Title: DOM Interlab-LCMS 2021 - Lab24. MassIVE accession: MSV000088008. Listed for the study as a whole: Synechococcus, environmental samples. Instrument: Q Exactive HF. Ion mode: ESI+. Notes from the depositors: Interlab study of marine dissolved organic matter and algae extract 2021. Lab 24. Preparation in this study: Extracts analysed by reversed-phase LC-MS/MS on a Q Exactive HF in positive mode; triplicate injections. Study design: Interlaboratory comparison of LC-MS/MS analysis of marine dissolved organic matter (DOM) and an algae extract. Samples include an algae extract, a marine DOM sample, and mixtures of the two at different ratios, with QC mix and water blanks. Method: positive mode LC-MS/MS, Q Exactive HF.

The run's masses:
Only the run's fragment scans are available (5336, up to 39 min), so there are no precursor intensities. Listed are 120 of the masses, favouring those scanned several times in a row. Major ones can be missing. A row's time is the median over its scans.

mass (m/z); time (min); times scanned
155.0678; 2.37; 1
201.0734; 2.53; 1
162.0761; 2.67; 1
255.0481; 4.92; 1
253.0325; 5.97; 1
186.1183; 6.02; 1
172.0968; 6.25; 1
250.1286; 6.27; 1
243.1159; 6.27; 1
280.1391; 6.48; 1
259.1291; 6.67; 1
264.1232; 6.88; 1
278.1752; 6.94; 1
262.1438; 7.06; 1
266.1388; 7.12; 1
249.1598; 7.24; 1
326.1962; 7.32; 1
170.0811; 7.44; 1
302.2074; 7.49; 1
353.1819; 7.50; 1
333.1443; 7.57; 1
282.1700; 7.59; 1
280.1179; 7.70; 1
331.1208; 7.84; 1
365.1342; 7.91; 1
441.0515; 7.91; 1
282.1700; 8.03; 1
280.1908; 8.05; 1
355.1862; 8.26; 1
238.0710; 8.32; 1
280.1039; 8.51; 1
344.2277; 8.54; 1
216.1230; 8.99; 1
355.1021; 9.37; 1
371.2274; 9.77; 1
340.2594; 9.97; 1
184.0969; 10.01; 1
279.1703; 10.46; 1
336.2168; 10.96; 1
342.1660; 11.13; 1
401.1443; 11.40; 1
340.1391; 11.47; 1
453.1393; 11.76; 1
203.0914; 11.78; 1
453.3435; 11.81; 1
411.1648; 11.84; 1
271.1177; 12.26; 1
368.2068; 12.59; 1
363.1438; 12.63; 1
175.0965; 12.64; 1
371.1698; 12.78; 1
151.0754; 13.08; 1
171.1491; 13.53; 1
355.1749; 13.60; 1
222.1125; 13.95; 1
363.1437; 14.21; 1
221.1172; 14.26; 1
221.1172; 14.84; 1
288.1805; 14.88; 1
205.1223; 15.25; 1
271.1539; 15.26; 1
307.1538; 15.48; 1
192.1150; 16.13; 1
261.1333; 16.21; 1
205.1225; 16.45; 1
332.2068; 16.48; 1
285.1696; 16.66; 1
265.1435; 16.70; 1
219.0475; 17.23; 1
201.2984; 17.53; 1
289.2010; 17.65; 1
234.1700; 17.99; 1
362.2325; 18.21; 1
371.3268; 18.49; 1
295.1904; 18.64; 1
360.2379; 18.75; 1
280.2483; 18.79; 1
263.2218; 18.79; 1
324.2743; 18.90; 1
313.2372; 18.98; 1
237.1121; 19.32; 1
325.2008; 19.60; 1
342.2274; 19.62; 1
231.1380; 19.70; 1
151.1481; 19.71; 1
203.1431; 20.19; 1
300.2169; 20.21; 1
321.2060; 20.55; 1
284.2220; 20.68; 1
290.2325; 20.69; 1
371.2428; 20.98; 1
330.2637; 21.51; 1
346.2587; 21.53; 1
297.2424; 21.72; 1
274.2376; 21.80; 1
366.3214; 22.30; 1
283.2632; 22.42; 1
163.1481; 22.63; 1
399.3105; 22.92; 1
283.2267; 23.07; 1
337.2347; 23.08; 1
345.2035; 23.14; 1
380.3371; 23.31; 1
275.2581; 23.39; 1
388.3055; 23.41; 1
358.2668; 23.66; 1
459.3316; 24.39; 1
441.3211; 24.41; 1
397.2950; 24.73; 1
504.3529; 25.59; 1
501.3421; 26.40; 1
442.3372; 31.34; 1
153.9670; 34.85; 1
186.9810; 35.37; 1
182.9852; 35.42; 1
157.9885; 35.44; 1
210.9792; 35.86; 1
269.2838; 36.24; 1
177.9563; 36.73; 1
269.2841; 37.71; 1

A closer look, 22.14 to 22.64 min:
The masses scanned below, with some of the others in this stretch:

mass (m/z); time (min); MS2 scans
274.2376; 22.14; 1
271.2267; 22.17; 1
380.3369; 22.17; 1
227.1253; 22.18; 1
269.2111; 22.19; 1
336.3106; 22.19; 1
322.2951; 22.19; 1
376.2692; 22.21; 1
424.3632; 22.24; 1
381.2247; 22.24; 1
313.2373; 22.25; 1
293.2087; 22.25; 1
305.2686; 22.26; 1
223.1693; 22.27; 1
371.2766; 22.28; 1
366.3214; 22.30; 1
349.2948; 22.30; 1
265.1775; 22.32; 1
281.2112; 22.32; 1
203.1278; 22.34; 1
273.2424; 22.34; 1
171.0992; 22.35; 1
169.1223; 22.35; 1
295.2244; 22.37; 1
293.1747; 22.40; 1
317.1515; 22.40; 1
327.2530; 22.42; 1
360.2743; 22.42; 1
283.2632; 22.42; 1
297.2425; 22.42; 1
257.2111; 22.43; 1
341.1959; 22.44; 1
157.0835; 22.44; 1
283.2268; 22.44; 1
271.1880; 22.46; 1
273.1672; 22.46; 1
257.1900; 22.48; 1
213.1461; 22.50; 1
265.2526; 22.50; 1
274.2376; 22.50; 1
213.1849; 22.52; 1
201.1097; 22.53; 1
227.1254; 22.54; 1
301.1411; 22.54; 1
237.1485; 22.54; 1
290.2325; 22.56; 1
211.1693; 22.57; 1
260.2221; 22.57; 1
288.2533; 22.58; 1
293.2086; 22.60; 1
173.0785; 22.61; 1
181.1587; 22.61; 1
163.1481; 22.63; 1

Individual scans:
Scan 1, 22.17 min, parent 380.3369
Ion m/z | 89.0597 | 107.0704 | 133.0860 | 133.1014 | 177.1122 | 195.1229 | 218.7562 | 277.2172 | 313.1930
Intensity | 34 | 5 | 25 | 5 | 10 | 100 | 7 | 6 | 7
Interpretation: Tentatively 3,6,9,12-Tetraoxatetracosan-1-ol, CCCCCCCCCCCCOCCOCCOCCOCCO or a related isomer (C20H42O5, [M+NH4]+). Estimated probability 0.68. Likely class: Organooxygen compounds.
Fragment ions:
  m/z 195.1229 C8H19O5+
  m/z 133.1014 C10H13+
  m/z 107.0704 C4H11O3+

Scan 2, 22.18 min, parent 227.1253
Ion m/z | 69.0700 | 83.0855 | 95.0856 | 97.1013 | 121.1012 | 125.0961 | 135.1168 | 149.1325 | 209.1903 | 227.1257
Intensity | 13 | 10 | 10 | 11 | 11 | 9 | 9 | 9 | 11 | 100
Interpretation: Ion C10H20NaO4+, likely [M+Na]+ of C10H20O4; structure open. A better scan would help confirm this. Estimated probability 0.81.
Fragment ions:
  m/z 227.1257 C10H20NaO4+ precursor
  m/z 135.1168 C10H15+
  m/z 125.0961 C8H13O+
  m/z 121.1012 C9H13+
  m/z 97.1013 C7H13+
  m/z 95.0856 C7H11+
  m/z 83.0855 C6H11+
  m/z 69.0700 C5H9+

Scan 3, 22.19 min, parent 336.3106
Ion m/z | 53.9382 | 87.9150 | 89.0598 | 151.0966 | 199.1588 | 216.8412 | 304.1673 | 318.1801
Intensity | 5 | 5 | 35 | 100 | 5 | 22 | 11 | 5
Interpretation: Tentatively Triethylene Glycol Monododecyl Ether, CCCCCCCCCCCCOCCOCCOCCO or a related isomer (C18H38O4, [M+NH4]+). A better scan would help confirm this. Estimated probability 0.67.
Fragment ions:
  m/z 151.0966 C6H15O4+

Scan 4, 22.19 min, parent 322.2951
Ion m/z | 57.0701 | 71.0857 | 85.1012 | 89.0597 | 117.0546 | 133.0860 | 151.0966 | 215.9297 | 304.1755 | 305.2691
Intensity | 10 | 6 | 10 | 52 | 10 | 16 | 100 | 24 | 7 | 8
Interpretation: Tentatively 2-[2-(2-undecoxyethoxy)ethoxy]ethanol, CCCCCCCCCCCOCCOCCOCCO or a related isomer (C17H36O4, [M+NH4]+). Estimated probability 0.70.
Fragment ions:
  m/z 305.2691 C17H37O4+ (NH3 lost)
  m/z 151.0966 C6H15O4+
  m/z 117.0546 C5H9O3+
  m/z 85.1012 C6H13+
  m/z 71.0857 C5H11+
  m/z 57.0701 C4H9+

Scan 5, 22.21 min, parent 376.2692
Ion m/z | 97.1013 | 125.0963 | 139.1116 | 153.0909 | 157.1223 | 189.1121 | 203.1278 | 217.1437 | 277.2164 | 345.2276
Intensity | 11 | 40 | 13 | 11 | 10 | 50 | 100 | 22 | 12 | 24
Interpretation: Ion C19H38NO6+, likely [M+NH4]+ of C19H34O6; structure open. Estimated probability 0.86.
Fragment ions:
  m/z 345.2276 C18H33O6+ (CH5N lost)
  m/z 277.2164 C18H29O2+
  m/z 217.1437 C11H21O4+
  m/z 203.1278 C10H19O4+
  m/z 189.1121 C9H17O4+
  m/z 157.1223 C9H17O2+
  m/z 153.0909 C9H13O2+
  m/z 139.1116 C9H15O+
  m/z 125.0963 C8H13O+
  m/z 97.1013 C7H13+

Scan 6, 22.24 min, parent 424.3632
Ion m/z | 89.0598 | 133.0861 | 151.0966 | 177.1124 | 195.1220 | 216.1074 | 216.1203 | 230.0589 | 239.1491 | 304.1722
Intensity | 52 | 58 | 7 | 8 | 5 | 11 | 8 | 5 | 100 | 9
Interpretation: Tentatively Laureth-5, CCCCCCCCCCCCOCCOCCOCCOCCOCCO or a related isomer (C22H46O6, [M+NH4]+). Estimated probability 0.67. Likely class: Organooxygen compounds.
Fragment ions:
  m/z 239.1491 C10H23O6+
  m/z 195.1220 C8H19O5+
  m/z 151.0966 C6H15O4+

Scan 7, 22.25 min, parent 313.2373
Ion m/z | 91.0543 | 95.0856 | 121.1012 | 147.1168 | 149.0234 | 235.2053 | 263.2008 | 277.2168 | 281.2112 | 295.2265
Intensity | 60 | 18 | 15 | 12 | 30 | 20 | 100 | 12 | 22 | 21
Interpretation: A weak lead: FA 17:2;O2 methyl ester, C18H32O4, [M+H]+. Estimated probability 0.51.
Fragment ions:
  m/z 295.2265 C18H31O3+ (H2O lost)
  m/z 281.2112 C17H29O3+ (CH4O lost)
  m/z 277.2168 C18H29O2+ (2 H2O lost)
  m/z 263.2008 C17H27O2+
  m/z 235.2053 C16H27O+ (C2H6O3 lost)
  m/z 147.1168 C11H15+
  m/z 121.1012 C9H13+
  m/z 95.0856 C7H11+
  m/z 91.0543 C7H7+

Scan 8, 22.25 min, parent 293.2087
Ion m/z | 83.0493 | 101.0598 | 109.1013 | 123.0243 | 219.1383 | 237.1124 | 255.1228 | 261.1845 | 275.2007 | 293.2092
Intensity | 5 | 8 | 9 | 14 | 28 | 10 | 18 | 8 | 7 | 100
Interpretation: The ion is C16H30NaO3+. Another ion of the same compound would help confirm this.

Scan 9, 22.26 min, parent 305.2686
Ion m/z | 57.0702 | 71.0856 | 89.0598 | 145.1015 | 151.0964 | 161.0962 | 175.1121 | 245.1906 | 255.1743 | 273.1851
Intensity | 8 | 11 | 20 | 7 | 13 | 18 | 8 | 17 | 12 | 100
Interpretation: Comes out with scan 4, and together they fit one molecule, C17H36O4, as [M+NH4]+ there and [M+H]+ here. So this ion is probably C17H37O4+.

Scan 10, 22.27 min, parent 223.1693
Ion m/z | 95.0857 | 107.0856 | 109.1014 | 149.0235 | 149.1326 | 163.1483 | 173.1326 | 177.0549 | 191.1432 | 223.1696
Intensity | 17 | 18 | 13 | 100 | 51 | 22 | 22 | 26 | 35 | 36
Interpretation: The ion is C14H23O2+. Estimated probability 0.92.
Fragment ions:
  m/z 223.1696 C14H23O2+ precursor
  m/z 191.1432 C13H19O+ (CH4O lost)
  m/z 173.1326 C13H17+
  m/z 163.1483 C12H19+ (C2H4O2 lost)
  m/z 149.1326 C11H17+ (C3H6O2 lost)
  m/z 109.1014 C8H13+
  m/z 107.0856 C8H11+
  m/z 95.0857 C7H11+

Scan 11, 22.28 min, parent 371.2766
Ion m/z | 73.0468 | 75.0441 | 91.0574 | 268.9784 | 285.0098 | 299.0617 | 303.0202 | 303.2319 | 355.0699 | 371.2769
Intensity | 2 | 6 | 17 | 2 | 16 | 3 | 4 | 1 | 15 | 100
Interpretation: The ion is C19H40NaO5+. Another ion of the same compound would help confirm this.

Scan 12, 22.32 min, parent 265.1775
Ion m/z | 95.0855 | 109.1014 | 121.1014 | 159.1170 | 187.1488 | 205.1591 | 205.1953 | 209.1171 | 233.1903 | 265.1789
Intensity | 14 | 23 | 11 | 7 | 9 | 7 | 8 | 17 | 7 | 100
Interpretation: Ion C14H26NaO3+, likely [M+Na]+ of C14H26O3; structure open. Another ion of the same compound would help confirm this. Estimated probability 0.89.
Fragment ions:
  m/z 265.1789 C14H26NaO3+ precursor
  m/z 205.1591 C14H21O+
  m/z 187.1488 C14H19+
  m/z 159.1170 C12H15+
  m/z 121.1014 C9H13+
  m/z 109.1014 C8H13+
  m/z 95.0855 C7H11+

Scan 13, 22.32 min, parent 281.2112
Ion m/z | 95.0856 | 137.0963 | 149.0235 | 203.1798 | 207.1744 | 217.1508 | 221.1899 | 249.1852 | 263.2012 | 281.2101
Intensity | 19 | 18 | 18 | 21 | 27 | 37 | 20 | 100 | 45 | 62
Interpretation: Ion C17H29O3+, likely [M+H]+ of C17H28O3; structure open. Estimated probability 0.70.
Fragment ions:
  m/z 281.2101 C17H29O3+ precursor
  m/z 263.2012 C17H27O2+ (H2O lost)
  m/z 249.1852 C16H25O2+ (CH4O lost)
  m/z 221.1899 C15H25O+ (C2H4O2 lost)
  m/z 207.1744 C14H23O+ (C3H6O2 lost)
  m/z 203.1798 C15H23+ (C2H6O3 lost)
  m/z 137.0963 C9H13O+
  m/z 95.0856 C7H11+

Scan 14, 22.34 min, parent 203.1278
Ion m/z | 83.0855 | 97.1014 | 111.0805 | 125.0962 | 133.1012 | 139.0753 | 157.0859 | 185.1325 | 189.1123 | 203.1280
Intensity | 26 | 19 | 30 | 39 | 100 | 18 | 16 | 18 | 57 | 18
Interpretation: The ion is C10H19O4+. Estimated probability 1.00.
Fragment ions:
  m/z 203.1280 C10H19O4+ precursor
  m/z 189.1123 C9H17O4+ (CH2 lost)
  m/z 157.0859 C8H13O3+ (C2H6O lost)
  m/z 139.0753 C8H11O2+
  m/z 125.0962 C8H13O+ (C2H6O3 lost)
  m/z 111.0805 C7H11O+ (C3H8O3 lost)
  m/z 97.1014 C7H13+
  m/z 83.0855 C6H11+

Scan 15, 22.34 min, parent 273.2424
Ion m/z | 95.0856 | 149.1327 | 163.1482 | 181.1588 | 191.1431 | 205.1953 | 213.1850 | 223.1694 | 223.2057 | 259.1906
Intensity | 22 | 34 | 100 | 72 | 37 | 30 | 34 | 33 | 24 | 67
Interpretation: Ion C16H33O3+, likely [M+H]+ of C16H32O3; structure open. Estimated probability 0.99.
Fragment ions:
  m/z 223.2057 C15H27O+
  m/z 213.1850 C13H25O2+ (C3H8O lost)
  m/z 205.1953 C15H25+
  m/z 149.1327 C11H17+
  m/z 95.0856 C7H11+

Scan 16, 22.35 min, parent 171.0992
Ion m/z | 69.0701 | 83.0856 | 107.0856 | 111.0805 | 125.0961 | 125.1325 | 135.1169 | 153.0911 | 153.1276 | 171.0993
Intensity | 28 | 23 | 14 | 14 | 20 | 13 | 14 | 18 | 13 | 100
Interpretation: No annotation.

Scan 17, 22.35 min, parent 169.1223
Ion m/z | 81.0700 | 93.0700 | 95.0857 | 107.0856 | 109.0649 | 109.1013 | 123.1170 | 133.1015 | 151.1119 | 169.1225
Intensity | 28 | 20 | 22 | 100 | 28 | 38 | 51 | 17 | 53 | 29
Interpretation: Ion C10H17O2+, likely [M+H]+ of C10H16O2; structure open. Estimated probability 0.96.
Fragment ions:
  m/z 169.1225 C10H17O2+ precursor
  m/z 151.1119 C10H15O+ (H2O lost)
  m/z 133.1015 C10H13+ (2 H2O lost)
  m/z 123.1170 C9H15+ (CH2O2 lost)
  m/z 109.1013 C8H13+ (C2H4O2 lost)
  m/z 109.0649 C7H9O+ (C3H8O lost)
  m/z 107.0856 C8H11+ (C2H6O2 lost)
  m/z 95.0857 C7H11+ (C3H6O2 lost)
  m/z 93.0700 C7H9+ (C3H8O2 lost)
  m/z 81.0700 C6H9+ (C4H8O2 lost)

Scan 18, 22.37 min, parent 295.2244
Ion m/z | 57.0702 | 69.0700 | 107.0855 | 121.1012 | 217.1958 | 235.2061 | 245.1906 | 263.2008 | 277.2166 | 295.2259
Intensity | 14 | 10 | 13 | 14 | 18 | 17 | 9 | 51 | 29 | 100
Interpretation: Elutes with scan 15, and the two masses fit one molecule, C16H32O3, as [M+H]+ there and [M+Na]+ here. Without that clue: Ion formula probably C18H31O3+. Estimated probability 0.69.
Fragment ions:
  m/z 295.2259 C18H31O3+ precursor
  m/z 277.2166 C18H29O2+ (H2O lost)
  m/z 263.2008 C17H27O2+ (CH4O lost)
  m/z 245.1906 C17H25O+
  m/z 235.2061 C16H27O+ (C2H4O2 lost)
  m/z 217.1958 C16H25+ (C2H6O3 lost)
  m/z 121.1012 C9H13+
  m/z 107.0855 C8H11+
  m/z 69.0700 C5H9+
  m/z 57.0702 C4H9+

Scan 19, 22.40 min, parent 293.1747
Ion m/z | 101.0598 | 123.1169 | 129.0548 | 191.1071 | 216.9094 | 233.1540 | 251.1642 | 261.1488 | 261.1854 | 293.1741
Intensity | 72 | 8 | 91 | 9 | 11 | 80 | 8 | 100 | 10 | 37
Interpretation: Ion C17H25O4+, likely [M+H]+ of C17H24O4; structure open. Estimated probability 0.97.
Ranked candidates for C17H24O4 [M+H]+:
  COC(=O)CCCC(=O)c1cc(C(C)C)c(OC)cc1C 0.11
  methyl 5-(4-ethoxy-2,3,6-trimethylphenyl)-5-oxopentanoate, CCOc1cc(C)c(C(=O)CCCC(=O)OC)c(C)c1C 0.06
  none of these 0.83
Fragment ions:
  m/z 293.1741 C17H25O4+ precursor
  m/z 261.1488 C16H21O3+ (CH4O lost)
  m/z 251.1642 C15H23O3+ (C2H2O lost)
  m/z 233.1540 C15H21O2+ (C2H4O2 lost)
  m/z 191.1071 C12H15O2+
  m/z 129.0548 C6H9O3+
  m/z 123.1169 C9H15+
  m/z 101.0598 C5H9O2+

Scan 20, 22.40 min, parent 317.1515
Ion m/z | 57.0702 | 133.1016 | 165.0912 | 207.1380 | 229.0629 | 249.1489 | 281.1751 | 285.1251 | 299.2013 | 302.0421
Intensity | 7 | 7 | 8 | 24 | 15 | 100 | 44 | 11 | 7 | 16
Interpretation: Neutral losses: CH4O to 285.1251, HCl to 281.1751. Small ions: 165.0912 C10H13O2+, 133.1016 C10H13+, 57.0702 C4H9+. Formula candidates: C16H26ClO4+, score 0.17.

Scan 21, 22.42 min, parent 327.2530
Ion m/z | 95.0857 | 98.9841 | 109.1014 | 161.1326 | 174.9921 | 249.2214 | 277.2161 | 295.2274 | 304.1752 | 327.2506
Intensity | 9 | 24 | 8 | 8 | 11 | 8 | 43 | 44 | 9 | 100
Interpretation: Neutral losses: CH4O to 295.2274. Small ions: 109.1014 C8H13+, 95.0857 C7H11+.

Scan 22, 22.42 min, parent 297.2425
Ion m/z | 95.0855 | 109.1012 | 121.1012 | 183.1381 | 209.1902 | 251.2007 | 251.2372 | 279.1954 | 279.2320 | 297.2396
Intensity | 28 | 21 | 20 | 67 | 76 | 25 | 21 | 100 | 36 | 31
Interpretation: The ion is C18H33O3+. Estimated probability 1.00.
Fragment ions:
  m/z 297.2396 C18H33O3+ precursor
  m/z 279.2320 C18H31O2+ (H2O lost)
  m/z 251.2372 C17H31O+ (CH2O2 lost)
  m/z 251.2007 C16H27O2+ (C2H6O lost)
  m/z 209.1902 C14H25O+ (C4H8O2 lost)
  m/z 183.1381 C11H19O2+
  m/z 121.1012 C9H13+
  m/z 109.1012 C8H13+
  m/z 95.0855 C7H11+

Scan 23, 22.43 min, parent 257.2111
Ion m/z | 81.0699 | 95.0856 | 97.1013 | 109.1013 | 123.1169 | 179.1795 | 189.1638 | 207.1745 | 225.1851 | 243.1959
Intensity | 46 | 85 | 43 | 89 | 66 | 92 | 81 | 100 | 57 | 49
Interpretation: The ion is C15H29O3+. Estimated probability 1.00.
Fragment ions:
  m/z 243.1959 C14H27O3+ (CH2 lost)
  m/z 225.1851 C14H25O2+ (CH4O lost)
  m/z 207.1745 C14H23O+
  m/z 189.1638 C14H21+
  m/z 179.1795 C13H23+ (C2H6O3 lost)
  m/z 123.1169 C9H15+
  m/z 109.1013 C8H13+
  m/z 97.1013 C7H13+
  m/z 95.0856 C7H11+
  m/z 81.0699 C6H9+

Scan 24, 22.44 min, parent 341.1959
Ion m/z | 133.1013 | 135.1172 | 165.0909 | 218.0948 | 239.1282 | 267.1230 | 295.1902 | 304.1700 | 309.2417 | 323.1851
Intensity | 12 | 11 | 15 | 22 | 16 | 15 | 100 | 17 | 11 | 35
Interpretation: Ion formula probably C18H29O6+. Estimated probability 0.63.
Fragment ions:
  m/z 323.1851 C18H27O5+ (H2O lost)
  m/z 295.1902 C17H27O4+ (CH2O2 lost)
  m/z 267.1230 C14H19O5+ (C4H10O lost)
  m/z 239.1282 C13H19O4+
  m/z 165.0909 C10H13O2+
  m/z 135.1172 C10H15+
  m/z 133.1013 C10H13+

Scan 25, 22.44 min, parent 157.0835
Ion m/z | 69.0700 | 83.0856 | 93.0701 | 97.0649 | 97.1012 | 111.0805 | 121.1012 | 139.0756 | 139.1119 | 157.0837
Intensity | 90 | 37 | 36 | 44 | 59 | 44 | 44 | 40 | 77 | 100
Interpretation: Ion C6H14NaO3+, likely [M+Na]+ of C6H14O3; structure open.

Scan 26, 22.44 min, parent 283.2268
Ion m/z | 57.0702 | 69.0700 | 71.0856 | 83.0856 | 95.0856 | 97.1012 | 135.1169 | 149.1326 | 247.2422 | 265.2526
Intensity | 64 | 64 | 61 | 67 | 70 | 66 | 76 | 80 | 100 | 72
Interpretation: Small ions: 149.1326 C11H17+, 135.1169 C10H15+, 97.1012 C7H13+, 95.0856 C7H11+, 83.0856 C6H11+, 71.0856 C5H11+, 69.0700 C5H9+, 57.0702 C4H9+.

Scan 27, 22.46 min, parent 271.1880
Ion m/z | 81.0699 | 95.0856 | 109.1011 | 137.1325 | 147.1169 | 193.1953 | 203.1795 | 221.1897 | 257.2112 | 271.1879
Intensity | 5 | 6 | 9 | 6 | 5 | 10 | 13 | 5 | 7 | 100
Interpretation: No confident match or formula.

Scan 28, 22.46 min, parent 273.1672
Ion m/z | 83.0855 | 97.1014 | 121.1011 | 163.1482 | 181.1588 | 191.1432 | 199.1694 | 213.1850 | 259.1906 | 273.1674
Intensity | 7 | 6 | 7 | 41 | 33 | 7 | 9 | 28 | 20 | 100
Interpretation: Small ions: 163.1482 C12H19+, 121.1011 C9H13+, 97.1014 C7H13+, 83.0855 C6H11+.

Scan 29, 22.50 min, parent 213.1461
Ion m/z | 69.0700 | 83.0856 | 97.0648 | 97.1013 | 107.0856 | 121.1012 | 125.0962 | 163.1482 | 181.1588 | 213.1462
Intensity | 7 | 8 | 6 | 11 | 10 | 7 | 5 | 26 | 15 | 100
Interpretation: Ion formula probably C10H22NaO3+. Estimated probability 0.69.
Fragment ions:
  m/z 213.1462 C10H22NaO3+ precursor
  m/z 125.0962 C8H13O+
  m/z 121.1012 C9H13+
  m/z 107.0856 C8H11+
  m/z 97.1013 C7H13+
  m/z 97.0648 C6H9O+
  m/z 83.0856 C6H11+
  m/z 69.0700 C5H9+

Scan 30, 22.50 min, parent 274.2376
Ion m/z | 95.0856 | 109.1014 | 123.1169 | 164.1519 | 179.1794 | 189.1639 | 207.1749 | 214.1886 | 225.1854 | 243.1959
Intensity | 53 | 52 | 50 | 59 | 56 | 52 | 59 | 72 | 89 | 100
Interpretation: Ion C15H32NO3+, likely [M+NH4]+ of C15H28O3; structure open. Estimated probability 0.99. Likely class: Fatty Acyls.
Fragment ions:
  m/z 243.1959 C14H27O3+ (CH5N lost)
  m/z 225.1854 C14H25O2+
  m/z 207.1749 C14H23O+
  m/z 189.1639 C14H21+
  m/z 179.1794 C13H23+
  m/z 123.1169 C9H15+
  m/z 109.1014 C8H13+
  m/z 95.0856 C7H11+

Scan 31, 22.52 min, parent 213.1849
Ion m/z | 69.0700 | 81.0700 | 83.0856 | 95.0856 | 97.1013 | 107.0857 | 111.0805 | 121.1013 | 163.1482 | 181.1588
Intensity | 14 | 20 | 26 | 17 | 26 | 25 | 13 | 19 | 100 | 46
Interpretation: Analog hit: 12-Hydroxy lauric acid | O=C(O)CCCCCCCCCCCO | [M+H-H2O]+ | delta +14.0157 | +CH2. That gives C13H25O2+. Likely change: one more CH2 (methylated form or homolog).
Fragment ions:
  m/z 181.1588 C12H21O+ (CH4O lost)
  m/z 163.1482 C12H19+
  m/z 111.0805 C7H11O+
  m/z 107.0857 C8H11+
  m/z 97.1013 C7H13+
  m/z 95.0856 C7H11+
  m/z 83.0856 C6H11+
  m/z 81.0700 C6H9+
  m/z 69.0700 C5H9+

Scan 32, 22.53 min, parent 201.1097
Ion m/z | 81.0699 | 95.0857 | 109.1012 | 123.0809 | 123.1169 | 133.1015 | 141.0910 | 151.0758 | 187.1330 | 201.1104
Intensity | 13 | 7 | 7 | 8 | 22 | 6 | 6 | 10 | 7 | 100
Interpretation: Ion formula probably C8H18NaO4+. This spectrum alone may not be enough to confirm it.

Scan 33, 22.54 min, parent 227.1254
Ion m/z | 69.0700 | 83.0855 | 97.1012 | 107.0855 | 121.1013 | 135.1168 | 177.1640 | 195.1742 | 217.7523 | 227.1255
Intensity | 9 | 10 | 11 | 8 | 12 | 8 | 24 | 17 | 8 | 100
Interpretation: Ion C10H20NaO4+, likely [M+Na]+ of C10H20O4; structure open. Estimated probability 0.85.
Fragment ions:
  m/z 227.1255 C10H20NaO4+ precursor
  m/z 135.1168 C10H15+
  m/z 121.1013 C9H13+
  m/z 107.0855 C8H11+
  m/z 97.1012 C7H13+
  m/z 83.0855 C6H11+
  m/z 69.0700 C5H9+

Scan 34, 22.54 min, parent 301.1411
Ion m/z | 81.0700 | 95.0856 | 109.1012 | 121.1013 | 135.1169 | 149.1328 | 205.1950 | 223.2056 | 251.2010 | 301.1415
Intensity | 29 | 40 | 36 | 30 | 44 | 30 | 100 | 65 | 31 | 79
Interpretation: The ion is C16H22NaO4+. Estimated probability 0.94. Likely class: Benzene and substituted derivatives. Another ion of the same compound would help confirm this.
Fragment ions:
  m/z 301.1415 C16H22NaO4+ precursor
  m/z 149.1328 C11H17+
  m/z 135.1169 C10H15+
  m/z 121.1013 C9H13+
  m/z 109.1012 C8H13+
  m/z 95.0856 C7H11+
  m/z 81.0700 C6H9+

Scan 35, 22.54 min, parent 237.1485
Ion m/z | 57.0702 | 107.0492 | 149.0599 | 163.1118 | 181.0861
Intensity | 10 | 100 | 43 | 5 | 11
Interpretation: The ion is C14H21O3+. Estimated probability 1.00.
Fragment ions:
  m/z 181.0861 C10H13O3+ (C4H8 lost)
  m/z 163.1118 C11H15O+ (C3H6O2 lost)
  m/z 149.0599 C9H9O2+ (C5H12O lost)
  m/z 107.0492 C7H7O+
  m/z 57.0702 C4H9+

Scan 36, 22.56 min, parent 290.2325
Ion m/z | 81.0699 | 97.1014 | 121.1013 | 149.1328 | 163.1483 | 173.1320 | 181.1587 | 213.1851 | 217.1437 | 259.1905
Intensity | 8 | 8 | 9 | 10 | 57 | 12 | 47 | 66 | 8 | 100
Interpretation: Tentatively Dimethyl brassylate, COC(=O)CCCCCCCCCCCC(=O)OC or a related isomer (C15H28O4, [M+NH4]+). Estimated probability 0.50. Likely class: Fatty Acyls.
Ranked candidates for C15H28O4 [M+NH4]+:
  Dimethyl brassylate, COC(=O)CCCCCCCCCCCC(=O)OC 0.27
  none of these 0.73
Fragment ions:
  m/z 259.1905 C14H27O4+ (CH5N lost)
  m/z 217.1437 C11H21O4+ (C4H11N lost)
  m/z 213.1851 C13H25O2+ (C2H7NO2 lost)
  m/z 181.1587 C12H21O+
  m/z 173.1320 C13H17+
  m/z 163.1483 C12H19+
  m/z 149.1328 C11H17+
  m/z 121.1013 C9H13+
  m/z 97.1014 C7H13+
  m/z 81.0699 C6H9+

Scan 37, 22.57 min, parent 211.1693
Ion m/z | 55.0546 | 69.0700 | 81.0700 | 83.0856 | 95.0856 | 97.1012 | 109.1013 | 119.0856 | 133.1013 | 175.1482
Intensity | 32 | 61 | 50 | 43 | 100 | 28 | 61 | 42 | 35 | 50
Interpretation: The ion is C13H23O2+. Estimated probability 1.00.
Fragment ions:
  m/z 175.1482 C13H19+ (2 H2O lost)
  m/z 133.1013 C10H13+
  m/z 109.1013 C8H13+
  m/z 97.1012 C7H13+
  m/z 95.0856 C7H11+
  m/z 83.0856 C6H11+
  m/z 81.0700 C6H9+
  m/z 69.0700 C5H9+
  m/z 55.0546 C4H7+

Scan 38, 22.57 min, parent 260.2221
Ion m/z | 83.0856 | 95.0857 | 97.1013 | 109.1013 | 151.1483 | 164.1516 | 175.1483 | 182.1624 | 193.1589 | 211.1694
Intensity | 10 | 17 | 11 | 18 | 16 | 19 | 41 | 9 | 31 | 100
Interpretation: The ion is C14H30NO3+. Estimated probability 1.00.
Fragment ions:
  m/z 211.1694 C13H23O2+
  m/z 193.1589 C13H21O+
  m/z 175.1483 C13H19+
  m/z 151.1483 C11H19+
  m/z 109.1013 C8H13+
  m/z 97.1013 C7H13+
  m/z 95.0857 C7H11+
  m/z 83.0856 C6H11+

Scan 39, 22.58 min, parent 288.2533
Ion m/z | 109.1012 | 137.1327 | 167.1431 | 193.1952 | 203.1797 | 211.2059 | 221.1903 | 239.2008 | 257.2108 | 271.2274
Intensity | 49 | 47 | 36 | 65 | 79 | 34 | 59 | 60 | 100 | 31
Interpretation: The ion is C16H34NO3+. Estimated probability 1.00.
Fragment ions:
  m/z 271.2274 C16H31O3+ (NH3 lost)
  m/z 257.2108 C15H29O3+ (CH5N lost)
  m/z 239.2008 C15H27O2+
  m/z 221.1903 C15H25O+
  m/z 211.2059 C14H27O+ (C2H7NO2 lost)
  m/z 203.1797 C15H23+
  m/z 193.1952 C14H25+
  m/z 137.1327 C10H17+
  m/z 109.1012 C8H13+

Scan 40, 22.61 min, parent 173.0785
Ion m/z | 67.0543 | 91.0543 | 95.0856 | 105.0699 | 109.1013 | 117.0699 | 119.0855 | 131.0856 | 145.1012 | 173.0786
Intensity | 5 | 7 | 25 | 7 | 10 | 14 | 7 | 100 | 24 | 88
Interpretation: Ion formula probably C6H14NaO4+. This spectrum alone may not be enough to confirm it.

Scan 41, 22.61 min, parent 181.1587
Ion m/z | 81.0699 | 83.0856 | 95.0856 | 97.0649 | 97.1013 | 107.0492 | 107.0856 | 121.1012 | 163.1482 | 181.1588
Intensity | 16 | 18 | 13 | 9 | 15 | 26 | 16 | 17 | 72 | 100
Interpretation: The ion is C12H21O+. Estimated probability 1.00.
Fragment ions:
  m/z 181.1588 C12H21O+ precursor
  m/z 163.1482 C12H19+ (H2O lost)
  m/z 121.1012 C9H13+ (C3H8O lost)
  m/z 107.0856 C8H11+ (C4H10O lost)
  m/z 97.1013 C7H13+ (C5H8O lost)
  m/z 97.0649 C6H9O+ (C6H12 lost)
  m/z 95.0856 C7H11+ (C5H10O lost)
  m/z 83.0856 C6H11+ (C6H10O lost)
  m/z 81.0699 C6H9+

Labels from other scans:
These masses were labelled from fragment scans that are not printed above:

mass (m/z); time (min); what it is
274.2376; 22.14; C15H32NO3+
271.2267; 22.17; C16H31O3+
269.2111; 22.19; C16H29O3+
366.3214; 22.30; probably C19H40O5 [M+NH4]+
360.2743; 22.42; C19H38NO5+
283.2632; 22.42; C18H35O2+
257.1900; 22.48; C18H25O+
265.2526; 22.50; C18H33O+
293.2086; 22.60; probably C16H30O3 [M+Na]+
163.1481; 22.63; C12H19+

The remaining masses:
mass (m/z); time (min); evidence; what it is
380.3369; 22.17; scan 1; tentatively 3,6,9,12-Tetraoxatetracosan-1-ol or an isomer, C20H42O5 [M+NH4]+, usually a lab contaminant
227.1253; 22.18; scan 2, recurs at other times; probably C10H20O4 [M+Na]+ (perhaps background, or a peak's tail)
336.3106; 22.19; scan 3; tentatively Triethylene Glycol Monododecyl Ether or an isomer, C18H38O4 [M+NH4]+, usually a lab contaminant
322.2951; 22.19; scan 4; tentatively 2-[2-(2-undecoxyethoxy)ethoxy]ethanol or an isomer, C17H36O4 [M+NH4]+, usually a lab contaminant
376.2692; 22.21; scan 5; probably C19H34O6 [M+NH4]+
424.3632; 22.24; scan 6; tentatively Laureth-5 or an isomer, C22H46O6 [M+NH4]+, usually a lab contaminant
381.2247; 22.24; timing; probably [M+Na]+ of the molecule that gives 376.2692 (C19H34O6)
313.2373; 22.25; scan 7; tentatively FA 17:2;O2 methyl ester, C18H32O4 [M+H]+
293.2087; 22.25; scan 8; probably C16H30NaO3+
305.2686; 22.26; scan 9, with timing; probably [M+H]+ of the molecule that gives 322.2951 (tentatively 2-[2-(2-undecoxyethoxy)ethoxy]ethanol or an isomer), usually a lab contaminant
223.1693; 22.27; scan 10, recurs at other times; C14H23O2+ (perhaps background, or a peak's tail)
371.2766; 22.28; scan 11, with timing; probably [M+Na]+ of the molecule that gives 366.3214 (C19H40O5)
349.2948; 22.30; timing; probably [M+H]+ of the molecule that gives 366.3214 (C19H40O5)
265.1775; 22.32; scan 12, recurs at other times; probably C14H26O3 [M+Na]+ (perhaps background, or a peak's tail)
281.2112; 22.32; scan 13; probably C17H28O3 [M+H]+
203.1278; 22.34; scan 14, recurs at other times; C10H19O4+ (perhaps background, or a peak's tail)
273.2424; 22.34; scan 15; probably C16H32O3 [M+H]+
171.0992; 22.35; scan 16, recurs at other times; no label (perhaps background, or a peak's tail)
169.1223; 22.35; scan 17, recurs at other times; probably C10H16O2 [M+H]+ (perhaps background, or a peak's tail)
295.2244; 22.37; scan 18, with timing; tentatively C18H31O3+, though it may just be [M+Na]+ of the molecule that gives 273.2424 (C16H32O3)
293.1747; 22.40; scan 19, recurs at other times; probably C17H24O4 [M+H]+ (perhaps background, or a peak's tail)
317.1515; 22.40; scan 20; no label
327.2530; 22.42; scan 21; no label
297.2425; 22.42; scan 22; C18H33O3+
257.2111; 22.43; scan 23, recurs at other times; C15H29O3+ (perhaps background, or a peak's tail)
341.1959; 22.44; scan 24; tentatively C18H29O6+
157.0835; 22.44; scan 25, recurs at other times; probably C6H14O3 [M+Na]+ (perhaps background, or a peak's tail)
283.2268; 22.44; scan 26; no label
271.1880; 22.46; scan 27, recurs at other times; no label (perhaps background, or a peak's tail)
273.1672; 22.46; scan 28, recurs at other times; no label (perhaps background, or a peak's tail)
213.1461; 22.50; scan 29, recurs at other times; tentatively C10H22NaO3+ (perhaps background, or a peak's tail)
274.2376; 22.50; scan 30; probably C15H28O3 [M+NH4]+
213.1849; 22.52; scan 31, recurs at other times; C13H25O2+ (perhaps background, or a peak's tail)
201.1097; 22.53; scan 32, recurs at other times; tentatively C8H18NaO4+ (perhaps background, or a peak's tail)
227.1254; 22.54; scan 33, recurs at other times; probably C10H20O4 [M+Na]+ (perhaps background, or a peak's tail)
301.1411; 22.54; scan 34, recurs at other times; probably C16H22NaO4+ (perhaps background, or a peak's tail)
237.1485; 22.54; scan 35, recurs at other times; C14H21O3+ (perhaps background, or a peak's tail)
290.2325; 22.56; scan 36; tentatively Dimethyl brassylate or an isomer, C15H28O4 [M+NH4]+
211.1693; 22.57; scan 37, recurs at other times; C13H23O2+ (perhaps background, or a peak's tail)
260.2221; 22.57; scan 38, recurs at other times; C14H30NO3+ (perhaps background, or a peak's tail)
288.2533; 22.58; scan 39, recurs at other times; C16H34NO3+ (perhaps background, or a peak's tail)
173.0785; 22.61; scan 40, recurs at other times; tentatively C6H14NaO4+ (perhaps background, or a peak's tail)
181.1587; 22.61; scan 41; C12H21O+

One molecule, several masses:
- At 22.19 min, 2 masses probably come from one molecule, tentatively 2-[2-(2-undecoxyethoxy)ethoxy]ethanol or an isomer (C17H36O4), usually a lab contaminant: 322.2951 [M+NH4]+ and 305.2686 [M+H]+.
- At 22.21 min, 2 masses probably come from one molecule, C19H34O6: 376.2692 [M+NH4]+ and 381.2247 [M+Na]+.
- At 22.30 min, 3 masses probably come from one molecule, C19H40O5: 366.3214 [M+NH4]+, 349.2948 [M+H]+ and 371.2766 [M+Na]+.